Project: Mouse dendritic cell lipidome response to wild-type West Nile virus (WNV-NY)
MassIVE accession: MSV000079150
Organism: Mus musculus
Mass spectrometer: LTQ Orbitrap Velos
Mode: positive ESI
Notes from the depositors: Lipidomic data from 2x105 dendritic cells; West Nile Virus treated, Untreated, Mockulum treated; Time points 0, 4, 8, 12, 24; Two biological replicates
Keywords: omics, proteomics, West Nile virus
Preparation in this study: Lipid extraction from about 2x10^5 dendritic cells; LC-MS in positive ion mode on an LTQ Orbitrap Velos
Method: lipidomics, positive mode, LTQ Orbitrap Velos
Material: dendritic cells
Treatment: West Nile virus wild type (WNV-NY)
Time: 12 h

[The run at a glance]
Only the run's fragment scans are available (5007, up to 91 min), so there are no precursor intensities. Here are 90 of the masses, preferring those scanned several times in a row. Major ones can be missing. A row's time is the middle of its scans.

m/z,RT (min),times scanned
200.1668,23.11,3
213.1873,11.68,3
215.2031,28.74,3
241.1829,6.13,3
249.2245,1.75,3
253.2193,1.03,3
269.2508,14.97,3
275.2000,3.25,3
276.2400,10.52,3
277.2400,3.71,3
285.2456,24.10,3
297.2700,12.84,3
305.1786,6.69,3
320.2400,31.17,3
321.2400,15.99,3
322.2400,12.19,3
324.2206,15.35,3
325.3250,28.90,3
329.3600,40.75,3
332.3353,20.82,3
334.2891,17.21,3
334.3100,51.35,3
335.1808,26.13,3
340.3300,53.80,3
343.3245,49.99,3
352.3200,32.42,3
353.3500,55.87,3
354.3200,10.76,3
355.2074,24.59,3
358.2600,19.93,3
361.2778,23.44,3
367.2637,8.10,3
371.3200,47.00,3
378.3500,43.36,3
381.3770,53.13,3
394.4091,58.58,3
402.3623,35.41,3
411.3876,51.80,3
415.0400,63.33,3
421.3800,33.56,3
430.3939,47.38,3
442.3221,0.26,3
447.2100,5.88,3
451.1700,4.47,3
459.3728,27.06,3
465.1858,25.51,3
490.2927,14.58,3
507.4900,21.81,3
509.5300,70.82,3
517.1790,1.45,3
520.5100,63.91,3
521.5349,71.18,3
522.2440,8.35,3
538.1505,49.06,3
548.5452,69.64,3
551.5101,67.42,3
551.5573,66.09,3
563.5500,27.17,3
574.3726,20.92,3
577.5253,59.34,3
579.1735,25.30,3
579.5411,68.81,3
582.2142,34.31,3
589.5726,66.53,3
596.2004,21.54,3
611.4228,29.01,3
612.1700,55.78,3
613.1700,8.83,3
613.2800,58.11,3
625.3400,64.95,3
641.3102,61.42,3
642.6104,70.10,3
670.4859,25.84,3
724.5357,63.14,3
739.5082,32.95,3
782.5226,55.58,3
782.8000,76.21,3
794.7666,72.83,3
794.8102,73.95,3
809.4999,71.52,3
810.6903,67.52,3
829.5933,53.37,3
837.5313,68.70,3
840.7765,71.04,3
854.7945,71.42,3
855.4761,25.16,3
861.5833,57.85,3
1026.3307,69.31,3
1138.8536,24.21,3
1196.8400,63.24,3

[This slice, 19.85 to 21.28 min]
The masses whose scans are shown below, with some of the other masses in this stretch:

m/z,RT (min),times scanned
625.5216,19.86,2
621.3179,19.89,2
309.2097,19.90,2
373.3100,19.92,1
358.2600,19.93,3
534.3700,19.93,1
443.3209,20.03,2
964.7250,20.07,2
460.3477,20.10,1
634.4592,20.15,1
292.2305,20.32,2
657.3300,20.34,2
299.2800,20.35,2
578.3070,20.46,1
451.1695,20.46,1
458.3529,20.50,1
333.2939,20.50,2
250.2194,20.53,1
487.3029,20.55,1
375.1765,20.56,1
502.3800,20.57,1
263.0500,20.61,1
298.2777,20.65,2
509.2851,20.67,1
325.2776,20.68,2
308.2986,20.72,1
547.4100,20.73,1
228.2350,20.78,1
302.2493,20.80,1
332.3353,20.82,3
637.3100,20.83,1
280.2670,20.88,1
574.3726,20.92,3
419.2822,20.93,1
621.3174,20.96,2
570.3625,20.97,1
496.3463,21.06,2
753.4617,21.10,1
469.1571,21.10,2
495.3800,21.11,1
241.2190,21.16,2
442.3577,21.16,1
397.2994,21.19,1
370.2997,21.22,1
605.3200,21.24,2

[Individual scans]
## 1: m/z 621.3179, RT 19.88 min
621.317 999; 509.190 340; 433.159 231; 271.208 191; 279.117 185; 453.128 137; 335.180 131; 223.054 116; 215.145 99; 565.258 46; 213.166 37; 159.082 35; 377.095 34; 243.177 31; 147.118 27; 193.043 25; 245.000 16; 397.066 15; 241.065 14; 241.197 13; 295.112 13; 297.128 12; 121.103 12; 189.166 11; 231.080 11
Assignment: C33H51O7P2+; most likely C33H50O7P2 as [M+H]+. No structure assigned. (p = 0.96).
Assigned peaks:
147.118: C11H15+
159.082: C11H11O+
213.166: C16H21+
215.145: C15H19O+
243.177: C17H23O+
271.208: C19H27O+
377.095: C15H23O7P2+
397.066: C17H19O7P2+
433.159: C19H31O7P2+
453.128: C21H27O7P2+
509.190: C25H35O7P2+
565.258: C29H43O7P2+ loss of C4H8
621.317: C33H51O7P2+ precursor

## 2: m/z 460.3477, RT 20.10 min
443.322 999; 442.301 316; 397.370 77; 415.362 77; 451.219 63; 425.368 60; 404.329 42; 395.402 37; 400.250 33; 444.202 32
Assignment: Tentative composition C28H46NO4+. This ion alone may not settle the call. (p = 0.68).
Assigned peaks:
443.322: C28H43O4+ loss of NH3

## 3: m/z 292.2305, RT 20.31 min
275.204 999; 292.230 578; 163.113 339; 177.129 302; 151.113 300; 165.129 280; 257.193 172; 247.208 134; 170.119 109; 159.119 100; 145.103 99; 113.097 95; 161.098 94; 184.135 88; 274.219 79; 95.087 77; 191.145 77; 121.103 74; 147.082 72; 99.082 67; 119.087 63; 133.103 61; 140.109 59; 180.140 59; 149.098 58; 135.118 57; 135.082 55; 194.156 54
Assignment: The ion is C18H30NO2+. (p = 1.00).
Assigned peaks:
95.087: C7H11+
99.082: C6H11O+
113.097: C7H13O+
119.087: C9H11+
121.103: C9H13+
133.103: C10H13+
135.082: C9H11O+
135.118: C10H15+
140.109: C8H14NO+
145.103: C11H13+
147.082: C10H11O+
149.098: C10H13O+
151.113: C10H15O+
159.119: C12H15+
161.098: C11H13O+
163.113: C11H15O+
165.129: C11H17O+
170.119: C9H16NO2+
177.129: C12H17O+
180.140: C11H18NO+
184.135: C10H18NO2+
191.145: C13H19O+
194.156: C12H20NO+ loss of C6H10O
247.208: C17H27O+ loss of CH3NO
257.193: C18H25O+ loss of H2O + NH3
274.219: C18H28NO+ loss of H2O
275.204: C18H27O2+ loss of NH3
292.230: C18H30NO2+ precursor

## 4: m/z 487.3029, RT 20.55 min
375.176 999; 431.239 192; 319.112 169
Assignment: C29H44O4P+; most likely C29H43O4P as [M+H]+. No structure assigned. (p = 0.93).
Chance of each structure for C29H43O4P [M+H]+:
CC(C)(C)c1cc2c(c(C(C)(C)C)c1)OP(=O)(O)Oc1c(cc(C(C)(C)C)cc1C(C)(C)C)C2 0.53
CC(C)(C)c1ccc2c(C(C)(C)C)c1Cc1c(C(C)(C)C)ccc(c1C(C)(C)C)OP(=O)(O)O2 0.04
COP1(=O)Oc2c(cc(C(C)(C)C)cc2C(C)(C)C)-c2cc(C(C)(C)C)cc(C(C)(C)C)c2O1 0.04
CC(C)(C)c1cc2c(c(C(C)(C)C)c1)Cc1c(cc(C(C)(C)C)cc1C(C)(C)C)OP(=O)(O)O2 0.04
none of these 0.35
Assigned peaks:
319.112: C17H20O4P+
375.176: C21H28O4P+
431.239: C25H36O4P+ loss of C4H8

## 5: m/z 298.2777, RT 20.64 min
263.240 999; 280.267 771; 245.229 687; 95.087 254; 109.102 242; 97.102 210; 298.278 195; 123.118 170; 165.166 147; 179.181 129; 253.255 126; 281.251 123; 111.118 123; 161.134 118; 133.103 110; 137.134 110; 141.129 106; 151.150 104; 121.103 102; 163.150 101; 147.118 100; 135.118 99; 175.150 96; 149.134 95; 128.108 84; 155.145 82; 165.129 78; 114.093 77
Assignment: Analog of FA 18:2; mass difference +17.0265, +H3N. Ion formula C18H36NO2+. The link is tentative.
Assigned peaks:
95.087: C7H11+
97.102: C7H13+
109.102: C8H13+
111.118: C8H15+
121.103: C9H13+
123.118: C9H15+
128.108: C7H14NO+
133.103: C10H13+
135.118: C10H15+
137.134: C10H17+
147.118: C11H15+
149.134: C11H17+
151.150: C11H19+
161.134: C12H17+
163.150: C12H19+
165.166: C12H21+
179.181: C13H23+
245.229: C18H29+ loss of 2 H2O + NH3
263.240: C18H31O+ loss of H2O + NH3
280.267: C18H34NO+ loss of H2O
281.251: C18H33O2+ loss of NH3
298.278: C18H36NO2+ precursor

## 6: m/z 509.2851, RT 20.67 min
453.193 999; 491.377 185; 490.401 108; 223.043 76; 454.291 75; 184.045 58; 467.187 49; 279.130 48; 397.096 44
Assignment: Tentative composition C29H43NaO4P+. This ion alone may not settle the call.

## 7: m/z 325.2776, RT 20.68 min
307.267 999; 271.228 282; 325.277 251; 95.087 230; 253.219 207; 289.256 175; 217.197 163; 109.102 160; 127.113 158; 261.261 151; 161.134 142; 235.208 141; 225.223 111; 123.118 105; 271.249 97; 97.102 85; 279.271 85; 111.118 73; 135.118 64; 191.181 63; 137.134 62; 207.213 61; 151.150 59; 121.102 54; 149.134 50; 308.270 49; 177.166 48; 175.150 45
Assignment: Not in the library, but it fragments like FA 18:2;O offset by +28.0313 = +C2H4. That gives C20H36O3 ([M+H]+). The link is tentative.
Assigned peaks:
95.087: C7H11+
97.102: C7H13+
109.102: C8H13+
111.118: C8H15+
121.102: C9H13+
123.118: C9H15+
127.113: C8H15O+
135.118: C10H15+
137.134: C10H17+
149.134: C11H17+
151.150: C11H19+
161.134: C12H17+
175.150: C13H19+
177.166: C13H21+
191.181: C14H23+
261.261: C19H33+ loss of CH2O2 + H2O
279.271: C19H35O+ loss of CH2O2
289.256: C20H33O+ loss of 2 H2O
307.267: C20H35O2+ loss of H2O
325.277: C20H37O3+ precursor

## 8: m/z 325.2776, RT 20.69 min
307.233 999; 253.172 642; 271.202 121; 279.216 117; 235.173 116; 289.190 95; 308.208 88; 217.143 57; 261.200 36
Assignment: The ion is C20H37O3+. This scan alone may not settle the call. Much of the strong signal is not assigned to this ion.

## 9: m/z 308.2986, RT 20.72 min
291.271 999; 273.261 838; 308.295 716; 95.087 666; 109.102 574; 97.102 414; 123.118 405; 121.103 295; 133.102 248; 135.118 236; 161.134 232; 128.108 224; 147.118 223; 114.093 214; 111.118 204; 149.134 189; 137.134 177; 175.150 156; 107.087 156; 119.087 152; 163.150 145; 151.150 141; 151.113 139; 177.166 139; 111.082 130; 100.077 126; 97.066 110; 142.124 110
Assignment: Likely the lipid FA 20:2 amide (C20H37NO, [M+H]+). (p = 0.87).
Assigned peaks:
95.087: C7H11+
97.066: C6H9O+
97.102: C7H13+
100.077: C5H10NO+
107.087: C8H11+
109.102: C8H13+
111.082: C7H11O+
111.118: C8H15+
114.093: C6H12NO+
119.087: C9H11+
121.103: C9H13+
123.118: C9H15+
128.108: C7H14NO+
133.102: C10H13+
135.118: C10H15+
137.134: C10H17+
142.124: C8H16NO+
147.118: C11H15+
149.134: C11H17+
151.113: C10H15O+
151.150: C11H19+
161.134: C12H17+
163.150: C12H19+
177.166: C13H21+
273.261: C20H33+ loss of H2O + NH3
291.271: C20H35O+ loss of NH3
308.295: C20H38NO+ precursor

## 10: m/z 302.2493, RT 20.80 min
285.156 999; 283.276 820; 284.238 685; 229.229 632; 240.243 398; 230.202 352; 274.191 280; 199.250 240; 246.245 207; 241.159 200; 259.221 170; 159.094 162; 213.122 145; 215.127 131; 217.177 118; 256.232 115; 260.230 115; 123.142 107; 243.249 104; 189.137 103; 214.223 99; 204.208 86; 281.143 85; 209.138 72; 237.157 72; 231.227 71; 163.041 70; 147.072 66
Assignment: Tentative composition C18H33NNaO+. This ion alone may not settle the call.

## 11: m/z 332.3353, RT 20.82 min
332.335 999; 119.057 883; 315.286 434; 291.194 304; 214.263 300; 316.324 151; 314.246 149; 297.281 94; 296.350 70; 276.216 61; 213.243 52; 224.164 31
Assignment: The ion is C23H42N+. This scan alone may not settle the call. Much of the strong signal is not assigned to this ion.

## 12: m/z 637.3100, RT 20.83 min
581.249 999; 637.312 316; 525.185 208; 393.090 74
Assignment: Losses from the precursor: C4H8 to 581.249. Ranked ion formulas (unconfirmed): C29H49O15+ 0.37.

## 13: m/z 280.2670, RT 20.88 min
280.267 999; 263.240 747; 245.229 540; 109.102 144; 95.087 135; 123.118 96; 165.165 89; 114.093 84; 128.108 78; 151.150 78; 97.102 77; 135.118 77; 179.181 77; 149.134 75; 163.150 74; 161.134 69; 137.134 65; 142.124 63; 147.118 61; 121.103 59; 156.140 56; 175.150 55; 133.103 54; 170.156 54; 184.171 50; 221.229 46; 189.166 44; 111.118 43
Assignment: A weak lead: FA 18:2 amide, C18H33NO, [M+H]+. (p = 0.56).
Assigned peaks:
95.087: C7H11+
97.102: C7H13+
109.102: C8H13+
111.118: C8H15+
114.093: C6H12NO+
121.103: C9H13+
123.118: C9H15+
128.108: C7H14NO+
133.103: C10H13+
135.118: C10H15+
137.134: C10H17+
142.124: C8H16NO+
147.118: C11H15+
149.134: C11H17+
151.150: C11H19+
156.140: C9H18NO+
163.150: C12H19+
165.165: C12H21+
170.156: C10H20NO+
179.181: C13H23+
184.171: C11H22NO+ loss of C7H12
221.229: C16H29+ loss of C2H5NO
245.229: C18H29+ loss of H2O + NH3
263.240: C18H31O+ loss of NH3
280.267: C18H34NO+ precursor

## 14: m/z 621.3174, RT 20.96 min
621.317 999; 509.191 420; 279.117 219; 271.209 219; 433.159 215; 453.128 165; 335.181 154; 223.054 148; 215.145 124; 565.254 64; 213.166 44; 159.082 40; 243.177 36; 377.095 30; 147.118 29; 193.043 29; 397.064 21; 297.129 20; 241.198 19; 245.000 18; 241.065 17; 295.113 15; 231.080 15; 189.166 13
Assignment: C33H51O7P2+; most likely C33H50O7P2 as [M+H]+. No structure assigned. (p = 0.96). Likely class: Benzene and substituted derivatives.
Assigned peaks:
147.118: C11H15+
159.082: C11H11O+
213.166: C16H21+
215.145: C15H19O+
241.198: C18H25+
243.177: C17H23O+
271.209: C19H27O+
377.095: C15H23O7P2+
397.064: C17H19O7P2+
433.159: C19H31O7P2+
453.128: C21H27O7P2+
509.191: C25H35O7P2+
565.254: C29H43O7P2+ loss of C4H8
621.317: C33H51O7P2+ precursor

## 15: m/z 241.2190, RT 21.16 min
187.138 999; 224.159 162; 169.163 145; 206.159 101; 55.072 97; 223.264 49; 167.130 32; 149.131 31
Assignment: The ion is C15H29O2+. This scan alone may not settle the call. Much of the strong signal is not assigned to this ion.

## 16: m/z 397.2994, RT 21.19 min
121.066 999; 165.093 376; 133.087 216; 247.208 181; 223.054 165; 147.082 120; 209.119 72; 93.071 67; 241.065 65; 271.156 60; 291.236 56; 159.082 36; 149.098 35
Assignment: Tentatively nonoxynol 4, CCCCCCCCCc1ccc(OCCOCCOCCOCCO)cc1 or a related isomer (C23H40O5, [M+H]+). (p = 0.51).
Chance of each structure for C23H40O5 [M+H]+:
nonoxynol 4, CCCCCCCCCc1ccc(OCCOCCOCCOCCO)cc1 0.18
CCCCCCC(C)(C)c1ccc(OCCOCCOCCOCCO)cc1 0.09
none of these 0.73
Assigned peaks:
93.071: C7H9+
121.066: C8H9O+
147.082: C10H11O+
165.093: C10H13O2+
209.119: C12H17O3+
247.208: C17H27O+
271.156: C14H23O5+
291.236: C19H31O2+

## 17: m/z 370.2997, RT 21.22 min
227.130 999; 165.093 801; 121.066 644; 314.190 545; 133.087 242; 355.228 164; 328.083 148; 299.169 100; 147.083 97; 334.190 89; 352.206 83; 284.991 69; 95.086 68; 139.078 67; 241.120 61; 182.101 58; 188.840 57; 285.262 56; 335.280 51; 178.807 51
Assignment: C21H40NO4+; most likely C21H36O4 as [M+NH4]+. No structure assigned. (p = 0.76).
Assigned peaks:
95.086: C7H11+
121.066: C8H9O+
139.078: C8H11O2+
147.083: C10H11O+
165.093: C10H13O2+
227.130: C12H19O4+

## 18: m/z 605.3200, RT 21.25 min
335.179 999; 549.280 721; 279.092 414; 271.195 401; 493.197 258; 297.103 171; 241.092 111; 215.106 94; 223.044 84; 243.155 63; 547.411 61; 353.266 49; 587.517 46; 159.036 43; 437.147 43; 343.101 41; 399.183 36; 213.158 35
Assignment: Likely Bis (2,4-di-tert-butylphenyl) pentaerythritol diphosphite, CC(C)(C)c1ccc(OP2OCC3(CO2)COP(Oc2ccc(C(C)(C)C)cc2C(C)(C)C)OC3)c(C(C)(C)C)c1 (C33H50O6P2, [M+H]+). This scan alone may not settle the call. (p = 0.73).
Chance of each structure for C33H50O6P2 [M+H]+:
Bis (2,4-di-tert-butylphenyl) pentaerythritol diphosphite, CC(C)(C)c1ccc(OP2OCC3(CO2)COP(Oc2ccc(C(C)(C)C)cc2C(C)(C)C)OC3)c(C(C)(C)C)c1 0.73
none of these 0.27
Assigned peaks:
297.103: C11H23O5P2+
493.197: C25H35O6P2+

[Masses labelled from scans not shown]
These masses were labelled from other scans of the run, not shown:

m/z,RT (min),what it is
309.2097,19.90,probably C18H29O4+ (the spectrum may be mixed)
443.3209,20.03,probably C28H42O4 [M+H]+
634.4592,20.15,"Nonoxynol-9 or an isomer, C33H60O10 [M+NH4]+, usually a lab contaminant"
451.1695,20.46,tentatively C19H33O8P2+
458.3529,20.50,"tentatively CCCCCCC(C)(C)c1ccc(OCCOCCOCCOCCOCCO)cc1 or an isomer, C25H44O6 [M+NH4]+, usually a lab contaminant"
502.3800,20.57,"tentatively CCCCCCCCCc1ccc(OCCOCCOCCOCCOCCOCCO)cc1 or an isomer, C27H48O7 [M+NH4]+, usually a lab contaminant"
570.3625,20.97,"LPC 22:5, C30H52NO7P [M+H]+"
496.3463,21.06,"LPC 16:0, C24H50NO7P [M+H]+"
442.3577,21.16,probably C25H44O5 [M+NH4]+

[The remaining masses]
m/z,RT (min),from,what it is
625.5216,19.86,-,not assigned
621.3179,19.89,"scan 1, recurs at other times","probably C33H50O7P2 [M+H]+ (perhaps background, or a peak's tail)"
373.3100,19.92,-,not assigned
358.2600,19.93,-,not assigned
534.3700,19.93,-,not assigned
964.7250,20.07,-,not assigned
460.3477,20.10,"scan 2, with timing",probably [M+NH4]+ of the molecule that gives 443.3209 (C28H42O4)
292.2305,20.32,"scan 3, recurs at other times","C18H30NO2+ (perhaps background, or a peak's tail)"
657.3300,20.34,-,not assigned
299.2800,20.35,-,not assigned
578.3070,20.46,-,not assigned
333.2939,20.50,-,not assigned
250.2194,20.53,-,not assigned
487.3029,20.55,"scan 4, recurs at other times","probably C29H43O4P [M+H]+ (perhaps background, or a peak's tail)"
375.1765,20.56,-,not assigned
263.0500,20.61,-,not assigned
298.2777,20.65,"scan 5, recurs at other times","C18H36NO2+ (perhaps background, or a peak's tail)"
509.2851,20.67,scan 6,tentatively C29H43NaO4P+
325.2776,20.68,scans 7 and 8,probably C20H36O3 [M+H]+
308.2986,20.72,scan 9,"likely FA 20:2 amide, C20H37NO [M+H]+"
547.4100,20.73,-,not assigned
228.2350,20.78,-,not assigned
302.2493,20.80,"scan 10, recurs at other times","tentatively C18H33NNaO+ (perhaps background, or a peak's tail)"
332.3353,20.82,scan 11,probably C23H42N+ (the spectrum may be mixed)
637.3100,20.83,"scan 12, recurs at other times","not assigned (perhaps background, or a peak's tail)"
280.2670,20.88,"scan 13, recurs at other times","tentatively FA 18:2 amide, C18H33NO [M+H]+ (perhaps background, or a peak's tail)"
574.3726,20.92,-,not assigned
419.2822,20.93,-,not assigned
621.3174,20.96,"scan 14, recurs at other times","probably C33H50O7P2 [M+H]+ (perhaps background, or a peak's tail)"
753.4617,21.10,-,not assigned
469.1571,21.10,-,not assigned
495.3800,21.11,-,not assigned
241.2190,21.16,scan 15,probably C15H29O2+ (the spectrum may be mixed)
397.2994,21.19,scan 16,"tentatively nonoxynol 4 or an isomer, C23H40O5 [M+H]+, usually a lab contaminant"
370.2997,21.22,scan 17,probably C21H36O4 [M+NH4]+
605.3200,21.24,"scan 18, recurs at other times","likely Bis (2,4-di-tert-butylphenyl) pentaerythritol diphosphite, C33H50O6P2 [M+H]+, usually a lab contaminant (perhaps background, or a peak's tail)"

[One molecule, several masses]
- At 20.03 min, 2 masses probably come from one molecule, C28H42O4: 443.3209 [M+H]+ and 460.3477 [M+NH4]+.